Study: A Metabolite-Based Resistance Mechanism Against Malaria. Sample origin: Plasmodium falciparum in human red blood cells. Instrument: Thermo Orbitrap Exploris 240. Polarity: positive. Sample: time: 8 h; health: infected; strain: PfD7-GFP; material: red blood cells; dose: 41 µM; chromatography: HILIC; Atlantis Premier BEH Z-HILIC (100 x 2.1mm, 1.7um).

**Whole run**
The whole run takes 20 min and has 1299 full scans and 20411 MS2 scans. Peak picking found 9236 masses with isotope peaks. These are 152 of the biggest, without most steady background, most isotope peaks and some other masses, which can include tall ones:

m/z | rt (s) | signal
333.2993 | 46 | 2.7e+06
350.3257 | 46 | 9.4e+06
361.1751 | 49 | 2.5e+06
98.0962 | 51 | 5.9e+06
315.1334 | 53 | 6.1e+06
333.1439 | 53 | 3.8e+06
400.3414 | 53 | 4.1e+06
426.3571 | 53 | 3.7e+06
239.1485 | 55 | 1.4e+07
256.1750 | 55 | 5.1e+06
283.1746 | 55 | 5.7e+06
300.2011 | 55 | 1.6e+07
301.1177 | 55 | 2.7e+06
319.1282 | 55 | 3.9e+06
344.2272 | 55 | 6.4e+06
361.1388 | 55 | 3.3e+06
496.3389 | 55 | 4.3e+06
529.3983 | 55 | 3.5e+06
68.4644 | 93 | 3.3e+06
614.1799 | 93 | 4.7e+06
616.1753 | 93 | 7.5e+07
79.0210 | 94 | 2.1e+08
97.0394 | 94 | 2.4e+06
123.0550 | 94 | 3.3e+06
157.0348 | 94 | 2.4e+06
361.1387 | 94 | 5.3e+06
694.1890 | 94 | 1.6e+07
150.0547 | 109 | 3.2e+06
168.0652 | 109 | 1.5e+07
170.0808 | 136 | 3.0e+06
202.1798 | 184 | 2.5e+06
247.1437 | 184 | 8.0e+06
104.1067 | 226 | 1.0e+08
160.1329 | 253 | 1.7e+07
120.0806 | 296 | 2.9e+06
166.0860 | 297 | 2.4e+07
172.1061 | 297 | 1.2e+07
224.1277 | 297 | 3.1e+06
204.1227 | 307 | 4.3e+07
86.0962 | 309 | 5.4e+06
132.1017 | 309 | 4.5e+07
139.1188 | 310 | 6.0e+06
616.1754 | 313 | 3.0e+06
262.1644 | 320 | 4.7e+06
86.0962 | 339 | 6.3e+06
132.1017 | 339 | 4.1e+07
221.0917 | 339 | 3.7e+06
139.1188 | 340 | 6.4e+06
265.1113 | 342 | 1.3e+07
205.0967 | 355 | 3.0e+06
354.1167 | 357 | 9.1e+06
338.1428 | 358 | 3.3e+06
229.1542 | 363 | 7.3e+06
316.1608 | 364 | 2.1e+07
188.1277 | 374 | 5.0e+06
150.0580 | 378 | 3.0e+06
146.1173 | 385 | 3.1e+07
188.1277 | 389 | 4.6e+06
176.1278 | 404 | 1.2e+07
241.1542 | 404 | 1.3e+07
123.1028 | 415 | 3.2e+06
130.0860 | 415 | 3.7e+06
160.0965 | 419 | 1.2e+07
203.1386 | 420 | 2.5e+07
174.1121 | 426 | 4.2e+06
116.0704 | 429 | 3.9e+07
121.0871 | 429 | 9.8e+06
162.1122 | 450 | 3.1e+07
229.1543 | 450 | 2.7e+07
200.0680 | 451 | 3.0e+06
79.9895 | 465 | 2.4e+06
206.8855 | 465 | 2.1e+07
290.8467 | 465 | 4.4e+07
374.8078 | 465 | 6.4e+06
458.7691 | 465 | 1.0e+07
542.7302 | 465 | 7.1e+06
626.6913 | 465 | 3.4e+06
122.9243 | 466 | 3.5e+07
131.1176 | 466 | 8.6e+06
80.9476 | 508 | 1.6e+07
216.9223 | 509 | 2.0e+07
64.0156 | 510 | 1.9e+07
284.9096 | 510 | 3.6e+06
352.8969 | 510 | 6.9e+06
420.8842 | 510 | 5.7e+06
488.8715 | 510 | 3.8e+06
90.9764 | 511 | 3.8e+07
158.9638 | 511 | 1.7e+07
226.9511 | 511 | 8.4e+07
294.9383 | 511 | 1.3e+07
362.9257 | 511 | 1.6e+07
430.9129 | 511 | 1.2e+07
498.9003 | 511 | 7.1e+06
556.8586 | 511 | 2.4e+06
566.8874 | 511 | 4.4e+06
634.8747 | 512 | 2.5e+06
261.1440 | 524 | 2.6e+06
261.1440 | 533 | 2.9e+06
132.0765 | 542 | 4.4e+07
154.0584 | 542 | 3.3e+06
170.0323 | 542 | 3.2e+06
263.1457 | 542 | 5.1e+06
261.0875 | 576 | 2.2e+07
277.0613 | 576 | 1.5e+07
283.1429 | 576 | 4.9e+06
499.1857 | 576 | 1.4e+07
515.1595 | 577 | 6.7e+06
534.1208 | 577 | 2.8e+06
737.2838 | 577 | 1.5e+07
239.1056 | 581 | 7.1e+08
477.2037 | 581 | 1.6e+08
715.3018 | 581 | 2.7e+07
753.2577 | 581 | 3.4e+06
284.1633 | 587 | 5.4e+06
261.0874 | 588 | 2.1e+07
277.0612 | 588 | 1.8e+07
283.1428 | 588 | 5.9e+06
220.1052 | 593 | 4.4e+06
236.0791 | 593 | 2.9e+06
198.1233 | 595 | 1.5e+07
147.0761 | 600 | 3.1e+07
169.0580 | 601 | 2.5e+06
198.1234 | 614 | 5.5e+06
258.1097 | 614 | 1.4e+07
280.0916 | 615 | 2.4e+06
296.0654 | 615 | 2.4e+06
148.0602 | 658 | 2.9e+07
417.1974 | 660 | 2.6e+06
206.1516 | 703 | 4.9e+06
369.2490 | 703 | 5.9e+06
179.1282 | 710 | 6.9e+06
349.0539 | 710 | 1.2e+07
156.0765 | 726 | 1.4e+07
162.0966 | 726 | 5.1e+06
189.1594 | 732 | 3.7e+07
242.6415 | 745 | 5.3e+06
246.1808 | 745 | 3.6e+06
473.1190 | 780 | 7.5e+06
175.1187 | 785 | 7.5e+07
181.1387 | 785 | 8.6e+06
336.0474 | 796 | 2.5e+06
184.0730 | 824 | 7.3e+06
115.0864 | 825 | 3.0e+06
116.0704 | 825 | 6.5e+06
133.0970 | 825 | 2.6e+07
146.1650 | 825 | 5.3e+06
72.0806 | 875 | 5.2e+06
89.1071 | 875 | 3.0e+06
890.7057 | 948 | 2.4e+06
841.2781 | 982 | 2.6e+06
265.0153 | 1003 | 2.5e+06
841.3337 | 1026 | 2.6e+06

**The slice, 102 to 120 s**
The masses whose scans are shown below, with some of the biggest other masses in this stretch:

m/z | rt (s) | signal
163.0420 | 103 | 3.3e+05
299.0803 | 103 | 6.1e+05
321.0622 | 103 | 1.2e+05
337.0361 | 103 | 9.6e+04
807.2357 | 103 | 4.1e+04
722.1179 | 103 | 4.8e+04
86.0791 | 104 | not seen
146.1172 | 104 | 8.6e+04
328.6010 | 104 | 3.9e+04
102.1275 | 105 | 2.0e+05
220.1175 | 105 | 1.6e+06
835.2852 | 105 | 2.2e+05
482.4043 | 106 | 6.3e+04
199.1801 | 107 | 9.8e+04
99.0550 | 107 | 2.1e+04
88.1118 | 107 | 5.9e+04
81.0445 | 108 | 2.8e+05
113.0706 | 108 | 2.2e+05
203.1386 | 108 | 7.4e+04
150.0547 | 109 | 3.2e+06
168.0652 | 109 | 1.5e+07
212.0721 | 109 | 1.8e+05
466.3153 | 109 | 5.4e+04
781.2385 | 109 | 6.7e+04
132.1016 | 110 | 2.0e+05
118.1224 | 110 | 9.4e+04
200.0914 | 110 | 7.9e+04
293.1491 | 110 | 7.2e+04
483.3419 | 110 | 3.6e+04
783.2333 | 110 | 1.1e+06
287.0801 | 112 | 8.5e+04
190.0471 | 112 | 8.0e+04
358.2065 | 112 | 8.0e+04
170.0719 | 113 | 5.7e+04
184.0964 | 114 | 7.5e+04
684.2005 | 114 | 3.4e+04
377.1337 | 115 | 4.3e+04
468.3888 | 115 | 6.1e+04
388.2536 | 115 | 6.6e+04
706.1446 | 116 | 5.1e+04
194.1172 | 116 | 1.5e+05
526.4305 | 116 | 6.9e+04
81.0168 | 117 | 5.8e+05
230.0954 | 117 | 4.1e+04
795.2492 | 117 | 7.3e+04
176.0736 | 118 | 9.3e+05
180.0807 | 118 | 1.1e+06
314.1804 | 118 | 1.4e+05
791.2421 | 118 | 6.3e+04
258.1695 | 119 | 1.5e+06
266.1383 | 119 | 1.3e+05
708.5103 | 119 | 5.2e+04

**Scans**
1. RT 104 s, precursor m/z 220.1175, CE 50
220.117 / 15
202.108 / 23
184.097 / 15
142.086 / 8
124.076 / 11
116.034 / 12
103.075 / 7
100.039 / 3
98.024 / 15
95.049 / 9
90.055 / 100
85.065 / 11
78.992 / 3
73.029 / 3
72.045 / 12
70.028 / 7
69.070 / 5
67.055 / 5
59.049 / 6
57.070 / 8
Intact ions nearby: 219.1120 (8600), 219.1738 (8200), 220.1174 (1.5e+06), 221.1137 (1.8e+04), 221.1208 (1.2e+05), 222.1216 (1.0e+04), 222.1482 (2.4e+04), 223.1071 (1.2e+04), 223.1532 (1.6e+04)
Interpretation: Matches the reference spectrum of pantothenic acid. Formula C9H17NO5, ion [M+H]+, structure CC(C)(CO)C(O)C(=O)NCCC(=O)O.
Peak assignments:
- 57.070: C4H9+
- 59.049: C3H7O+
- 67.055: C5H7+
- 69.070: C5H9+
- 70.028: C3H4NO+
- 72.045: C3H6NO+
- 73.029: C3H5O2+
- 85.065: C5H9O+
- 90.055: C3H8NO2+
- 95.049: C6H7O+
- 98.024: C4H4NO2+
- 100.039: C4H6NO2+
- 103.075: C5H11O2+
- 116.034: C4H6NO3+
- 124.076: C7H10NO+
- 142.086: C7H12NO2+
- 184.097: C9H14NO3+
- 202.108: C9H16NO4+
- 220.117: precursor

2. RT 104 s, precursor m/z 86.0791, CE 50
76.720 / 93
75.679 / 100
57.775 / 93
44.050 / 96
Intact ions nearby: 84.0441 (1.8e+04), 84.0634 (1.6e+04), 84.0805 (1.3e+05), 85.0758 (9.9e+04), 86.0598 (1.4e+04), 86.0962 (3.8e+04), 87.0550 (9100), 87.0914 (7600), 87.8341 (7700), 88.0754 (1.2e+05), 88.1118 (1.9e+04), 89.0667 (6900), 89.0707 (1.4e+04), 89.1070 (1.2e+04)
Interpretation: Composition C4H9N2+; not identified further. What was isolated is the M+1 isotope of that ion.

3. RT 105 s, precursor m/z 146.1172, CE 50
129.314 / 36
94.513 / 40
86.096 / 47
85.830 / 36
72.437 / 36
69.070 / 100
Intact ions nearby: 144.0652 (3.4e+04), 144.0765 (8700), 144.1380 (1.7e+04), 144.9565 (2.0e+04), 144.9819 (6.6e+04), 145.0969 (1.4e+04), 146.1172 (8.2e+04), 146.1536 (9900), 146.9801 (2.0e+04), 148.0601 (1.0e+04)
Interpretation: Composition C7H16NO2+; not identified further. A better scan would help confirm this. Some main peaks are unassigned, so the spectrum may be mixed.

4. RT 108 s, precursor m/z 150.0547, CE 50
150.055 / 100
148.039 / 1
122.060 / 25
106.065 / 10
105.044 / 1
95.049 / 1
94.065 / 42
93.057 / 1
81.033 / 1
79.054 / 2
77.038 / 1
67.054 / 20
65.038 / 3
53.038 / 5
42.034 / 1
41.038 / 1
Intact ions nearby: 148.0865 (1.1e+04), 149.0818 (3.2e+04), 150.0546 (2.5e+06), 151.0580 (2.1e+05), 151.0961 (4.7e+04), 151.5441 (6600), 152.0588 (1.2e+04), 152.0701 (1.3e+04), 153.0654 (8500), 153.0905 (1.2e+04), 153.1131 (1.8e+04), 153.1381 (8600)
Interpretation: Composition C8H8NO2+; not identified further. Estimated probability 1.00.
Peak assignments:
- 53.038: C4H5+
- 65.038: C5H5+
- 67.054: C5H7+
- 79.054: C6H7+
- 94.065: C6H8N+
- 106.065: C7H8N+
- 122.060: C7H8NO+
- 150.055: precursor

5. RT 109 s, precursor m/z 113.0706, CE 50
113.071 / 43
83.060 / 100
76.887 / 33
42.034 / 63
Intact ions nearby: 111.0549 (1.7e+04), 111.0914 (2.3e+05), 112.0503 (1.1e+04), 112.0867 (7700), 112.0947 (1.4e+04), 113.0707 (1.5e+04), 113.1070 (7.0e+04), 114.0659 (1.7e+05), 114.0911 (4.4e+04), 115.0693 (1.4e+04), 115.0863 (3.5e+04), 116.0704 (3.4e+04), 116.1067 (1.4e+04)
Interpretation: C5H9N2O+; most likely C5H8N2O as [M+H]+. No structure assigned. Estimated probability 0.91.
Peak assignments:
- 42.034: C2H4N+
- 83.060: C4H7N2+
- 113.071: precursor

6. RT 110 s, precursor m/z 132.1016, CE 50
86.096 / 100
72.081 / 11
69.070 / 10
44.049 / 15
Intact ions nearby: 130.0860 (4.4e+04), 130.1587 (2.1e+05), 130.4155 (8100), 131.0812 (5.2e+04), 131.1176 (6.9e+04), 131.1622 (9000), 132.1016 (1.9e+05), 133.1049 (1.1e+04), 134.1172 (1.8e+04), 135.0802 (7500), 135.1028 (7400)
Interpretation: Tentatively Leucine, CC(C)CC(N)C(=O)O or a related isomer (C6H13NO2, [M+H]+). Estimated probability 0.54.
Peak assignments:
- 44.049: C2H6N+
- 69.070: C5H9+
- 72.081: C4H10N+
- 86.096: C5H12N+

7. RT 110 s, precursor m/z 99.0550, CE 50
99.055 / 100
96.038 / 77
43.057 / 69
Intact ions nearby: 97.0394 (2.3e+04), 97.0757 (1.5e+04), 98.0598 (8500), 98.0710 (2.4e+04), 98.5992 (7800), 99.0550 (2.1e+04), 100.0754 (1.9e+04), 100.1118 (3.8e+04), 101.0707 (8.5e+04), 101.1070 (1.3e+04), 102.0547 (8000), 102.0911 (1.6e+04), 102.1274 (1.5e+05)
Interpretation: Ion formula probably C4H7N2O+. This ion alone may not settle the call.

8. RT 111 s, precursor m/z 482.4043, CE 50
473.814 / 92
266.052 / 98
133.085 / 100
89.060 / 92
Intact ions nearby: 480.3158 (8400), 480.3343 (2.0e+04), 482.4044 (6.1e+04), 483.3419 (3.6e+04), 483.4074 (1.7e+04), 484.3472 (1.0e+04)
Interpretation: C25H56NO7+; most likely C25H52O7 as [M+NH4]+. No structure assigned. A better scan would help confirm this. Estimated probability 0.92.

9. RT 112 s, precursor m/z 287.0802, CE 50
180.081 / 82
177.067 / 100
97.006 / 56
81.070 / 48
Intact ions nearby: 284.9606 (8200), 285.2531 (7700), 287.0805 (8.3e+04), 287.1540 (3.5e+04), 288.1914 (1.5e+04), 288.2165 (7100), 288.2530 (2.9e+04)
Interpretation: C9H21O6P2+; most likely C9H20O6P2 as [M+H]+. No structure assigned. Estimated probability 0.73.
Structure candidates for C9H20O6P2 [M+H]+, most likely first:
- CCC1(COP(C)(=O)OC)COP(C)(=O)OC1: 40%
- not listed: 60%
Peak assignments:
- 81.070: C6H9+
- 97.006: CH6O3P+
- 177.067: C7H14O3P+

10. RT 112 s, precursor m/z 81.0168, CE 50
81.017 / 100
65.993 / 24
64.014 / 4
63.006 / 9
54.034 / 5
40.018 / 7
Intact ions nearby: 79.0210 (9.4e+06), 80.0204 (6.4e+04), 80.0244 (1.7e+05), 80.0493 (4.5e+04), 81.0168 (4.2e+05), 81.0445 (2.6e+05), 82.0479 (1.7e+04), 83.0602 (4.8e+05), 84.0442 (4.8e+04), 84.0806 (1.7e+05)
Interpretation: Mass differences fit H2O to 63.006. No formula scored well. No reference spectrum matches.

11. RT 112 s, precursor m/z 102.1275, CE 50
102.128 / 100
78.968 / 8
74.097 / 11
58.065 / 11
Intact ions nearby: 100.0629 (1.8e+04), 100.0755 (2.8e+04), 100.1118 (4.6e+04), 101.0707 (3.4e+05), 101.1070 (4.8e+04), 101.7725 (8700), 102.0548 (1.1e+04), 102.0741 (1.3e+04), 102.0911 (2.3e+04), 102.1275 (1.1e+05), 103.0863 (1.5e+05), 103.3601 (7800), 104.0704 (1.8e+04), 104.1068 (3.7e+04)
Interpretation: C6H16N+; most likely C6H15N as [M+H]+. No structure assigned. Estimated probability 0.85.
Structure candidates for C6H15N [M+H]+, most likely first:
- Triethylamine, CCN(CC)CC: 41%
- hexylamine, CCCCCCN: 26%
- 1,3-Dimethylbutylamine, CC(C)CC(C)N: 5%
- not listed: 28%
Peak assignments:
- 58.065: C3H8N+
- 74.097: C4H12N+
- 102.128: precursor

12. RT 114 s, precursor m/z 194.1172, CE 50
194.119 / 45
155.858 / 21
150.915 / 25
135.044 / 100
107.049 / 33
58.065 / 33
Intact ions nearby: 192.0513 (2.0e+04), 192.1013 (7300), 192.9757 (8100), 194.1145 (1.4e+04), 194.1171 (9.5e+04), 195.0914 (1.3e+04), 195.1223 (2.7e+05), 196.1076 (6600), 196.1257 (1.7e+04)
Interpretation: Mass differences fit C3H9N to 135.044. Fragments with one fitting formula: 107.049 C7H7O+, 58.065 C3H8N+. No formula scored well. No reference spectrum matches.

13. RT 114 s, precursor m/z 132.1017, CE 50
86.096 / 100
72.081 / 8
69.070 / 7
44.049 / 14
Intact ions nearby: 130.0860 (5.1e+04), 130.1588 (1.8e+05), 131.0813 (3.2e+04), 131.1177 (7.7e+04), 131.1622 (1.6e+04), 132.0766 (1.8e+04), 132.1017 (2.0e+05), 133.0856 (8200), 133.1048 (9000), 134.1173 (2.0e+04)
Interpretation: Likely Leucine, CC(C)CC(N)C(=O)O or a close isomer (C6H13NO2, [M+H]+). Estimated probability 0.82. Class: Carboxylic acids and derivatives.
Peak assignments:
- 44.049: C2H6N+
- 69.070: C5H9+
- 72.081: C4H10N+
- 86.096: C5H12N+

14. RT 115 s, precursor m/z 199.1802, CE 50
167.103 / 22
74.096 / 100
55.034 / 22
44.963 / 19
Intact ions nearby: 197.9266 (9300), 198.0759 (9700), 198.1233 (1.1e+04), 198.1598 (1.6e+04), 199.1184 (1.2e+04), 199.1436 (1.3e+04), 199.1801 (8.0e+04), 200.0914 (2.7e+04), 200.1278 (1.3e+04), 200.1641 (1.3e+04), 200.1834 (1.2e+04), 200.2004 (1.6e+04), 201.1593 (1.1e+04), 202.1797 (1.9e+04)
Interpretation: C11H23N2O+; most likely C11H22N2O as [M+H]+. No structure assigned. Estimated probability 0.71.
Peak assignments:
- 74.096: C4H12N+

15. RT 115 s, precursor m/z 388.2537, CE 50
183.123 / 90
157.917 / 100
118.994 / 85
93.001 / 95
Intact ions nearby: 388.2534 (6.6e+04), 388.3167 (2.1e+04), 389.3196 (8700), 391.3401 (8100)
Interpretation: Ion formula probably C16H38NO9+. A better scan would help confirm this. Some main peaks are unassigned, so the spectrum may be mixed.

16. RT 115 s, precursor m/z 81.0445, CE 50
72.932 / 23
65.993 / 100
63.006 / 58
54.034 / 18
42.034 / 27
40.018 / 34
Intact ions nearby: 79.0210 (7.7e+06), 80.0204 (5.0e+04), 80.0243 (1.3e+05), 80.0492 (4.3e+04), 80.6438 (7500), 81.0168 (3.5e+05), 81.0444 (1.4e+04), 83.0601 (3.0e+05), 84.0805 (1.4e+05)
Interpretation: Composition C4H5N2+; not identified further. A better scan would help confirm this. The spectrum may be mixed.

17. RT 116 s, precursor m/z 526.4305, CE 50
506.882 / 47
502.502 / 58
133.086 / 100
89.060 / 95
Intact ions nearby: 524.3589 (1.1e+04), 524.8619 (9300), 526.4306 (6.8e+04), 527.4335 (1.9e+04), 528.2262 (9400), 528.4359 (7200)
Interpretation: C27H60NO8+; most likely C27H56O8 as [M+NH4]+. No structure assigned. Estimated probability 0.71.

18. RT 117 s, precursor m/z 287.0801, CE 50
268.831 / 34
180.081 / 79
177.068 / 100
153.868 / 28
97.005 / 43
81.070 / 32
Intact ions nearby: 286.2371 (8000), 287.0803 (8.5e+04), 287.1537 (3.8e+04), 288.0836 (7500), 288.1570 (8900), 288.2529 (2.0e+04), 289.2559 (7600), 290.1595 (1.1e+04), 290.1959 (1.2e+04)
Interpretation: C9H21O6P2+; most likely C9H20O6P2 as [M+H]+. No structure assigned. Estimated probability 0.72.
Structure candidates for C9H20O6P2 [M+H]+, most likely first:
- CCC1(COP(C)(=O)OC)COP(C)(=O)OC1: 39%
- not listed: 61%
Peak assignments:
- 81.070: C6H9+
- 97.005: CH6O3P+
- 177.068: C7H14O3P+

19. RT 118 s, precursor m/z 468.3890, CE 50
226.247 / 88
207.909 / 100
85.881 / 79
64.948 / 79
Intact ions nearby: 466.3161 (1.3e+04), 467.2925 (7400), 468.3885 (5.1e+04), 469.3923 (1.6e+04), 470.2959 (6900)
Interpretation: Ion formula probably C24H54NO7+. A better scan would help confirm this. Some main peaks are unassigned, so the spectrum may be mixed.

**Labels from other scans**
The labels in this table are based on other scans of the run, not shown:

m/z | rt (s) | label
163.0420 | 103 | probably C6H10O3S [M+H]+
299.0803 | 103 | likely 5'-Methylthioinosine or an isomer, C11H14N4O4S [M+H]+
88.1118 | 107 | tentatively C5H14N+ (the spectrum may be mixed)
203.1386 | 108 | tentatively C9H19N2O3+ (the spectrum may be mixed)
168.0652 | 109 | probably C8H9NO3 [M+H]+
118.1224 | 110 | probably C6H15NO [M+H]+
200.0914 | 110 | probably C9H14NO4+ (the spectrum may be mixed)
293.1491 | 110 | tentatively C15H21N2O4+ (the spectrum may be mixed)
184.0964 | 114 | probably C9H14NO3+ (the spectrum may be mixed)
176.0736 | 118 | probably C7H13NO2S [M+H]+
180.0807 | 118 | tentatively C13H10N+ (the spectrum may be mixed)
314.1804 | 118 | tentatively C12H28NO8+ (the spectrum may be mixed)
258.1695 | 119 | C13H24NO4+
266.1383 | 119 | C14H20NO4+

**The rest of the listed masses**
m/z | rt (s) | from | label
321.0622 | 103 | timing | probably [M+Na]+ of the molecule that gives 299.0803 (likely 5'-Methylthioinosine or an isomer)
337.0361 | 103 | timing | probably [M+K]+ of the molecule that gives 299.0803 (likely 5'-Methylthioinosine or an isomer)
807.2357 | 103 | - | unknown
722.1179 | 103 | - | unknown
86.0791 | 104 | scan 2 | perhaps an isotope peak of C4H9N2+ (not in the survey scan, so doubtful)
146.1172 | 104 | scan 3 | probably C7H16NO2+ (the spectrum may be mixed)
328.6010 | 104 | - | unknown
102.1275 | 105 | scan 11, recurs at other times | probably C6H15N [M+H]+ (perhaps background, or a peak's tail)
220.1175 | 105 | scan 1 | putatively pantothenic acid, C9H17NO5 [M+H]+
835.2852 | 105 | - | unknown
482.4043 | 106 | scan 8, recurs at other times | probably C25H52O7 [M+NH4]+ (perhaps background, or a peak's tail)
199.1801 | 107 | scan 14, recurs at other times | probably C11H22N2O [M+H]+ (perhaps background, or a peak's tail)
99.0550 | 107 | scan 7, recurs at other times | tentatively C4H7N2O+ (perhaps background, or a peak's tail)
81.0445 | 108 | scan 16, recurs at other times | probably C4H5N2+ (the spectrum may be mixed) (perhaps background, or a peak's tail)
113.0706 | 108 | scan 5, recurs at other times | probably C5H8N2O [M+H]+ (perhaps background, or a peak's tail)
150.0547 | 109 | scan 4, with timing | probably [M+H-H2O]+ of the molecule that gives 168.0652 (C8H9NO3)
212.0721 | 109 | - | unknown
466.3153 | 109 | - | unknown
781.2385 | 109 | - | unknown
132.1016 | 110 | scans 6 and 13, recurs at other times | likely Leucine or an isomer, C6H13NO2 [M+H]+ (perhaps background, or a peak's tail)
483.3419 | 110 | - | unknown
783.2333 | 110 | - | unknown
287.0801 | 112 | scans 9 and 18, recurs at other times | probably C9H20O6P2 [M+H]+ (perhaps background, or a peak's tail)
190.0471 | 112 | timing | probably [M+Na]+ of the molecule that gives 168.0652 (C8H9NO3)
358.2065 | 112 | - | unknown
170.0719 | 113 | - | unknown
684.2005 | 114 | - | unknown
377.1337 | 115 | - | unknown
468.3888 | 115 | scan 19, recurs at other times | tentatively C24H54NO7+ (the spectrum may be mixed) (perhaps background, or a peak's tail)
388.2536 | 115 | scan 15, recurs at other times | tentatively C16H38NO9+ (the spectrum may be mixed) (perhaps background, or a peak's tail)
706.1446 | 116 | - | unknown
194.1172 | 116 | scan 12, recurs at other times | unknown (perhaps background, or a peak's tail)
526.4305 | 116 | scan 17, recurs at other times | probably C27H56O8 [M+NH4]+ (perhaps background, or a peak's tail)
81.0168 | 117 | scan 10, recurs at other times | unknown (perhaps background, or a peak's tail)
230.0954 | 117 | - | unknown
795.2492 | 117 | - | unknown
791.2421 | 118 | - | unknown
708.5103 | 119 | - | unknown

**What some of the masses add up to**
- At 103 s, 3 masses probably come from one molecule, likely 5'-Methylthioinosine or an isomer (C11H14N4O4S): 299.0803 [M+H]+, 321.0622 [M+Na]+ and 337.0361 [M+K]+.
- At 109 s, 3 masses probably come from one molecule, C8H9NO3: 168.0652 [M+H]+, 190.0471 [M+Na]+ and 150.0547 [M+H-H2O]+.